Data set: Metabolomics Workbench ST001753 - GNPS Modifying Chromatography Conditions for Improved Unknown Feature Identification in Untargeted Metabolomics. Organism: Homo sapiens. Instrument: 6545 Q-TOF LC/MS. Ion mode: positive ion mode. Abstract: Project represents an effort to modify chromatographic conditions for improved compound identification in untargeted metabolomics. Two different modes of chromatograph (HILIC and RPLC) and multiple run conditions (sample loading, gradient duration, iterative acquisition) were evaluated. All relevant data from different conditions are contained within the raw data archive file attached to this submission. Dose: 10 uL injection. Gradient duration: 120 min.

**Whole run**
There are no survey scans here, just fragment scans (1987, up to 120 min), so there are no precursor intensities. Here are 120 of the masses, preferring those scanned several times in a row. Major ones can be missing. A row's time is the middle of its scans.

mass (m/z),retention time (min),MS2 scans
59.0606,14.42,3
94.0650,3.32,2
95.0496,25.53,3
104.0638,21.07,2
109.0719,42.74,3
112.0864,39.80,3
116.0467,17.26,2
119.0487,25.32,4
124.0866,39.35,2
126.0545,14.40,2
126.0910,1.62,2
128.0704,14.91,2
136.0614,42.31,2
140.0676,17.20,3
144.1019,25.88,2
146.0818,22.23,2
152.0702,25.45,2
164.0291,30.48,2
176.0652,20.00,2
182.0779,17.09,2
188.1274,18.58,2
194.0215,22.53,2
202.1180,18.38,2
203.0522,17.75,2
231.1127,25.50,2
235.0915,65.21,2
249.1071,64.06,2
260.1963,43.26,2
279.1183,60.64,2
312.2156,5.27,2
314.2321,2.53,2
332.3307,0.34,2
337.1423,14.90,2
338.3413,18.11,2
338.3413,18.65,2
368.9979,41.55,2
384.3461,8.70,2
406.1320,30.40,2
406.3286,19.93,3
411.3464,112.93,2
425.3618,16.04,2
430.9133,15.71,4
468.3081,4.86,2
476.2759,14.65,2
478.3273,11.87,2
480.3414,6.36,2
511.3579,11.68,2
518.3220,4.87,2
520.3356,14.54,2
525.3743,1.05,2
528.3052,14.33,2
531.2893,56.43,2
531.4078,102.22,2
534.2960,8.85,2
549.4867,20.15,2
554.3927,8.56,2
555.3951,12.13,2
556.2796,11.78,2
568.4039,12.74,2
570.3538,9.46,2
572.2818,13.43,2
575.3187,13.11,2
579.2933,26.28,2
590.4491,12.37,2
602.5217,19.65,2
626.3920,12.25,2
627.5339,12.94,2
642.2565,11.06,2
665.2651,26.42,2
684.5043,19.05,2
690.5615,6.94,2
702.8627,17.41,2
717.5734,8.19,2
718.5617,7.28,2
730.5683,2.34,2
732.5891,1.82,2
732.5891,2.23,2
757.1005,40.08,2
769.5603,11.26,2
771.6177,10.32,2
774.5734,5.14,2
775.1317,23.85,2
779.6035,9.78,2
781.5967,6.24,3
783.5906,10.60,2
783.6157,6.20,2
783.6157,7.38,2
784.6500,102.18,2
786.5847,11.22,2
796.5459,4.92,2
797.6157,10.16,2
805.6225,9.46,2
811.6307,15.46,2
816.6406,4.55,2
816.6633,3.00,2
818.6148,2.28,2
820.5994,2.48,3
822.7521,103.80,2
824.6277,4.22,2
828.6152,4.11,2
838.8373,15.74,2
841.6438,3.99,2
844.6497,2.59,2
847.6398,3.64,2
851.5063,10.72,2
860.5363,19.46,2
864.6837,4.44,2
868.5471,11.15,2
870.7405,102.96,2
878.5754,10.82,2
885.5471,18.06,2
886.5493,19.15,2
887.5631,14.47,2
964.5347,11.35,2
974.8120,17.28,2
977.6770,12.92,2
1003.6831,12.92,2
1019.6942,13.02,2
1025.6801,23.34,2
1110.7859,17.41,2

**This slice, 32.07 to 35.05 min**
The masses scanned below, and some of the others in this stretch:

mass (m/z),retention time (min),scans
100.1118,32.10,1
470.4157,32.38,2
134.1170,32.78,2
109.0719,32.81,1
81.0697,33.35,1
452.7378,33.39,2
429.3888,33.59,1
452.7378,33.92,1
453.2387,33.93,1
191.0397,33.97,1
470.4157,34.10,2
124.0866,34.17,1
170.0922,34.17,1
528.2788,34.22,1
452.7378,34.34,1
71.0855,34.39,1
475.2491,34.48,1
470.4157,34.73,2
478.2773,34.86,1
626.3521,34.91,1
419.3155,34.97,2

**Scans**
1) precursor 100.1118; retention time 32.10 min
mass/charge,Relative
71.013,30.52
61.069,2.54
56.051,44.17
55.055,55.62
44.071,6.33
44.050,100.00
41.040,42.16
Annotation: Precursor loses C2H7N to 55.055, C4H8 to 44.050, C3H9N to 41.040. Likely formula C6H13N ([M+H]+, ion C6H14N+). A better scan would help confirm this. (p = 0.82)

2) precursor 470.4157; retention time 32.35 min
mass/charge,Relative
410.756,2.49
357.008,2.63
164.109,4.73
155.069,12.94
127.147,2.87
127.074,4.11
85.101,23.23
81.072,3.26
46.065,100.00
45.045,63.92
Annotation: By mass alone: 85.101 C6H13+, 46.065 C2H8N+. No formula scored well. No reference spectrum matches.

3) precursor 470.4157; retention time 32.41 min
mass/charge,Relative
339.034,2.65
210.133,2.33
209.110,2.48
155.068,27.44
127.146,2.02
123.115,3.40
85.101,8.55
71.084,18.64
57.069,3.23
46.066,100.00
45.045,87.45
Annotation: By mass alone: 85.101 C6H13+, 46.066 C2H8N+. No formula scored well. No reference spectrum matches.

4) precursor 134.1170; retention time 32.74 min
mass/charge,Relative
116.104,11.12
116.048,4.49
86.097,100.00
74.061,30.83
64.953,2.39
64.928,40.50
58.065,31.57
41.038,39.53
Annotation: Likely formula C6H15NO2 ([M+H]+, ion C6H16NO2+). (p = 0.87)

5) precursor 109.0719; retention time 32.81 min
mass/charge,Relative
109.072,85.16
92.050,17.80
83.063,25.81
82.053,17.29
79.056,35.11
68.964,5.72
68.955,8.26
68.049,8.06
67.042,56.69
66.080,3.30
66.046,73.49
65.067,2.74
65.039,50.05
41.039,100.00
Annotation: No formula scored well. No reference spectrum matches.

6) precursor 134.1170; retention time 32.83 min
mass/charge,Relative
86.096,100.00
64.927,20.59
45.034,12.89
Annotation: Likely formula C6H15NO2 ([M+H]+, ion C6H16NO2+). (p = 0.92)

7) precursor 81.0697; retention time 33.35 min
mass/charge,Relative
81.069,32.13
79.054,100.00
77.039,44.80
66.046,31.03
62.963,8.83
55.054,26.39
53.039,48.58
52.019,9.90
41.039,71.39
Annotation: Precursor loses C2H4 to 53.039. Assigned product ions: 53.039 C4H5+, 41.039 C3H5+. Best ion formula, uncertain: C6H9+. (p = 0.73)

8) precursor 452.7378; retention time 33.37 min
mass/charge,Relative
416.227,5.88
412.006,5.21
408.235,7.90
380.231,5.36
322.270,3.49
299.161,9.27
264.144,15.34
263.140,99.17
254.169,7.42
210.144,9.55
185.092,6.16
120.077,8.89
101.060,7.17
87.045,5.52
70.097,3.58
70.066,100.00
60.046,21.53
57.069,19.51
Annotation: By mass alone: 101.060 C5H9O2+, 87.045 C4H7O2+, 70.066 C4H8N+, 57.069 C4H9+. Possible markers: 70.066 (proline immonium). No formula scored well. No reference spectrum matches.

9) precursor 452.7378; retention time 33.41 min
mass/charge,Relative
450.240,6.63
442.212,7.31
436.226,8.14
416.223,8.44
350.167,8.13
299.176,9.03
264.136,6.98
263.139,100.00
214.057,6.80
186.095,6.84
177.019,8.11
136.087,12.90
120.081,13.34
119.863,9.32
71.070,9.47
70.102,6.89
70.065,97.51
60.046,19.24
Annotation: By mass alone: 120.081 C8H10N+, 70.065 C4H8N+. Possible markers: 70.065 (proline immonium). No formula scored well. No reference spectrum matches.

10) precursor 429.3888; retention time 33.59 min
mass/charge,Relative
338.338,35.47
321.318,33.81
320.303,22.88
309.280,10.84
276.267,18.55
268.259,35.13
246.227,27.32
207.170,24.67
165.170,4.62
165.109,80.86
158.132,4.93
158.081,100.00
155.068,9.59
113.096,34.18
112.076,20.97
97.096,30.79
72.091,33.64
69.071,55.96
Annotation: By mass alone: 158.081 C7H12NO3+, 113.096 C7H13O+, 112.076 C6H10NO+, 69.071 C5H9+. No formula scored well. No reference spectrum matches.

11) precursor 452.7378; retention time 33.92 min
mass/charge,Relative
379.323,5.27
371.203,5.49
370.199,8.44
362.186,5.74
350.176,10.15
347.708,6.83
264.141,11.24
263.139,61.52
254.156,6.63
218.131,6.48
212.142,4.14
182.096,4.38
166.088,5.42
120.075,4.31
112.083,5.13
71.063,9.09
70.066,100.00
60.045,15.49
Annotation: By mass alone: 70.066 C4H8N+, 60.045 C2H6NO+. Possible markers: 70.066 (proline immonium). No formula scored well. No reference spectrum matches.

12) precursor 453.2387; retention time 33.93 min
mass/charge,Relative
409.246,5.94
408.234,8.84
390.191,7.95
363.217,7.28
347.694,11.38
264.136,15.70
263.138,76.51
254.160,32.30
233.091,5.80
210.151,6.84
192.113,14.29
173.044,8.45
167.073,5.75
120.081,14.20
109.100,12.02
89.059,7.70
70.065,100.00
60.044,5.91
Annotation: By mass alone: 120.081 C8H10N+, 89.059 C4H9O2+, 70.065 C4H8N+, 60.044 C2H6NO+. Possible markers: 70.065 (proline immonium). No formula scored well. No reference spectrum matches.

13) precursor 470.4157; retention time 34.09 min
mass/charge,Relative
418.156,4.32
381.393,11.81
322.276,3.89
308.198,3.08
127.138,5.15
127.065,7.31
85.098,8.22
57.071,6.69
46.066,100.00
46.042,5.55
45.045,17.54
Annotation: By mass alone: 57.071 C4H9+, 46.066 C2H8N+. No formula scored well. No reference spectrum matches.

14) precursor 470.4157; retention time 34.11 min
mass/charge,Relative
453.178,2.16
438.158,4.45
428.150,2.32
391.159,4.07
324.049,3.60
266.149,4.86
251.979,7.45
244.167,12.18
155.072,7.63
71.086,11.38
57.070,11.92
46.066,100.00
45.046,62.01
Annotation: By mass alone: 71.086 C5H11+, 57.070 C4H9+, 46.066 C2H8N+. No formula scored well. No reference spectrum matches.

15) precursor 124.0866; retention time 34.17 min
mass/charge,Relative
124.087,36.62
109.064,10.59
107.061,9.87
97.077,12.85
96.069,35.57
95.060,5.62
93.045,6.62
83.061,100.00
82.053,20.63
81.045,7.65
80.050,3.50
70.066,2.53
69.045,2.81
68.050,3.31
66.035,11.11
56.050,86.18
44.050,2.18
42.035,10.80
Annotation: Peaks explained: 83.061 C4H7N2+, 66.035 C4H4N+, 56.050 C3H6N+. Ion formula C6H10N3+; adduct and structure open. May be an in-source fragment. (p = 1.00)

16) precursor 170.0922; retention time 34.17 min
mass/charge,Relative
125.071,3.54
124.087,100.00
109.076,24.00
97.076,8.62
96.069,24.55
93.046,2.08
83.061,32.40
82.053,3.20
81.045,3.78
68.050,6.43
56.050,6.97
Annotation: Precursor loses CH2O2 to 124.087. Fragments: 124.087 C6H10N3+, 109.076 C6H9N2+, 83.061 C4H7N2+. [M+H]+ of C7H11N3O2, probably 1-Methyl-L-histidine, Cn1cnc(CC(N)C(=O)O)c1. (p = 0.88).
Structure candidates for C7H11N3O2 [M+H]+, most likely first:
  88% 1-Methyl-L-histidine, Cn1cnc(CC(N)C(=O)O)c1
  12% not listed

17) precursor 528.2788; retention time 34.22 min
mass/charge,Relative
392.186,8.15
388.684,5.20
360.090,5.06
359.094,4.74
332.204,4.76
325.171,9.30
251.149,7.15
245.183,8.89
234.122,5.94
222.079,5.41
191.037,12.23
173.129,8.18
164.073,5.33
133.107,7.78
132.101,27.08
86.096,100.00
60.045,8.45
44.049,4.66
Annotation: By mass alone: 86.096 C5H12N+, 60.045 C2H6NO+. Possible markers: 86.096 (leucine or isoleucine immonium). No formula scored well. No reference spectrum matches.

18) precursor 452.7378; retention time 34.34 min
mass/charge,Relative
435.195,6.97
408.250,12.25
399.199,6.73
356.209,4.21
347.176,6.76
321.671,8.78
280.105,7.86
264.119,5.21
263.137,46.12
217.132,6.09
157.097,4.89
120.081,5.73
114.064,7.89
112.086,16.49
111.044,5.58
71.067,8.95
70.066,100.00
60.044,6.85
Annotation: By mass alone: 120.081 C8H10N+, 112.086 C5H10N3+, 70.066 C4H8N+, 60.044 C2H6NO+. Possible markers: 70.066 (proline immonium). No formula scored well. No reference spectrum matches.

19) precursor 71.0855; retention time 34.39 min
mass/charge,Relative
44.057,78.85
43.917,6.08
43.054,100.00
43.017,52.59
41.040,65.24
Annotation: Precursor loses C2H4 to 43.054. Fragment formulas: 43.054 C3H7+, 41.040 C3H5+. Ion formula C5H11+; adduct and structure open. (p = 0.95)

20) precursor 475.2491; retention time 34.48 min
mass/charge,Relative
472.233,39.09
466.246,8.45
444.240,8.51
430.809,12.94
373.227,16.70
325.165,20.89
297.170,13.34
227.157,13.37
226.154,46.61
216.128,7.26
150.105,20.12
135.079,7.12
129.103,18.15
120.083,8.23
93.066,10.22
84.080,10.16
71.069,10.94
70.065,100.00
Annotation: By mass alone: 129.103 C6H13N2O+, 84.080 C5H10N+, 70.065 C4H8N+. Possible markers: 70.065 (proline immonium). No formula scored well. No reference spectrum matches.

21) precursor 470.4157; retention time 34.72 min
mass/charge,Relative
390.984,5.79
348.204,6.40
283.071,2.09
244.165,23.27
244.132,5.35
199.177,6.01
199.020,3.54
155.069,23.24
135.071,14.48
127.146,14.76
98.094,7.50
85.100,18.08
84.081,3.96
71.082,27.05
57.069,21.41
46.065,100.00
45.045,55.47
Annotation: By mass alone: 57.069 C4H9+, 46.065 C2H8N+. No formula scored well. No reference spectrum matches.

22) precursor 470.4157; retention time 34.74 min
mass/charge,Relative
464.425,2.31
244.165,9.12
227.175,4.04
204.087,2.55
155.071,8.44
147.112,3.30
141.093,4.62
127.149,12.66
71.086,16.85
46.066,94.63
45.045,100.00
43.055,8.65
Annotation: By mass alone: 155.071 C8H11O3+, 127.149 C9H19+, 71.086 C5H11+, 46.066 C2H8N+, 43.055 C3H7+. No formula scored well. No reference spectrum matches.

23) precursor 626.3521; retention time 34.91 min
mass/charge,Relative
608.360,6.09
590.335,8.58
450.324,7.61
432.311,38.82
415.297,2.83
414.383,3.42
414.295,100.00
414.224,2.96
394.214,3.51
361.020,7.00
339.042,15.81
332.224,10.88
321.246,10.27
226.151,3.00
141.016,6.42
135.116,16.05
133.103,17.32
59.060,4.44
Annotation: Fragment formulas: 432.311 C26H42NO4+, 332.224 C20H30NO3+, 135.116 C10H15+. [M+H]+ of C32H51NO11; a weak lead is Glycochenodeoxycholic acid 3-glucuronide, CC(CCC(=O)NCC(=O)O)C1CCC2C3C(O)CC4CC(OC5OC(C(=O)O)C(O)C(O)C5O)CCC4(C)C3CCC12C or something close to it. (p = 0.51).
Structure candidates for C32H51NO11 [M+H]+, most likely first:
  21% Glycochenodeoxycholic acid 3-glucuronide, CC(CCC(=O)NCC(=O)O)C1CCC2C3C(O)CC4CC(OC5OC(C(=O)O)C(O)C(O)C5O)CCC4(C)C3CCC12C
  4% CC(CCC(=O)NCC(=O)O)C1CCC2C3CCC4CC(OC5OC(C(=O)O)C(O)C(O)C5O)CCC4(C)C3CC(O)C12C (in silico)
  75% not listed

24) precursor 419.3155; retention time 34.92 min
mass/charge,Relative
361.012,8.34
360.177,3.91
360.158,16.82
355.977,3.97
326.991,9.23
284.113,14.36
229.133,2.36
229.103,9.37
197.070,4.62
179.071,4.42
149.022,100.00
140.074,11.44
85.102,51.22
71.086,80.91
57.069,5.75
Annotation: By mass alone: 85.102 C6H13+, 71.086 C5H11+, 57.069 C4H9+. No formula scored well. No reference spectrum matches.

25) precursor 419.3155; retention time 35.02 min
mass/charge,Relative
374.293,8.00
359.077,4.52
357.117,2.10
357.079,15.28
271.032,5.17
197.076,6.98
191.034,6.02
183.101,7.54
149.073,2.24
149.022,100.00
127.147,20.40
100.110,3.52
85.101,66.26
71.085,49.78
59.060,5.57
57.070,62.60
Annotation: Candidate ion formulas, none certain: C26H43O4+, score 0.66. If right, neutral C26H42O4, [M+H]+. Under C26H43O4+: assigned product ions: 149.022 C8H5O3+, 85.101 C6H13+, 71.085 C5H11+, 57.070 C4H9+. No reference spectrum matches.

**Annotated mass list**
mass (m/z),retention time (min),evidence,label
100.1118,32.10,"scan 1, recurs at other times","probably C6H13N [M+H]+ (perhaps background, or a peak's tail)"
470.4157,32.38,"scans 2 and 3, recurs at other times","unknown (perhaps background, or a peak's tail)"
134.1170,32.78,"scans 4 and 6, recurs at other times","probably C6H15NO2 [M+H]+ (perhaps background, or a peak's tail)"
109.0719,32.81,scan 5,unknown
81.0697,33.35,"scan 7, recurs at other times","tentatively C6H9+ (perhaps background, or a peak's tail)"
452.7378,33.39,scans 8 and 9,unknown
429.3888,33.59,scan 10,unknown
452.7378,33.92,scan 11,unknown
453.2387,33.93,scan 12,unknown
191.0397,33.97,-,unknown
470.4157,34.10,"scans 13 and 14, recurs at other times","unknown (perhaps background, or a peak's tail)"
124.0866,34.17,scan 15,C6H10N3+
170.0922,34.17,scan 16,"likely 1-Methyl-L-histidine, C7H11N3O2 [M+H]+"
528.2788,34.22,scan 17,unknown
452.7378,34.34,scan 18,unknown
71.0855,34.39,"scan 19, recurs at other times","C5H11+ (perhaps background, or a peak's tail)"
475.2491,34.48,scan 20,unknown
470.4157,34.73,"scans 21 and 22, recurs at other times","unknown (perhaps background, or a peak's tail)"
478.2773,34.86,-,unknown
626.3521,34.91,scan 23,"tentatively Glycochenodeoxycholic acid 3-glucuronide or an isomer, C32H51NO11 [M+H]+"
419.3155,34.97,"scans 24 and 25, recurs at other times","unknown (perhaps background, or a peak's tail)"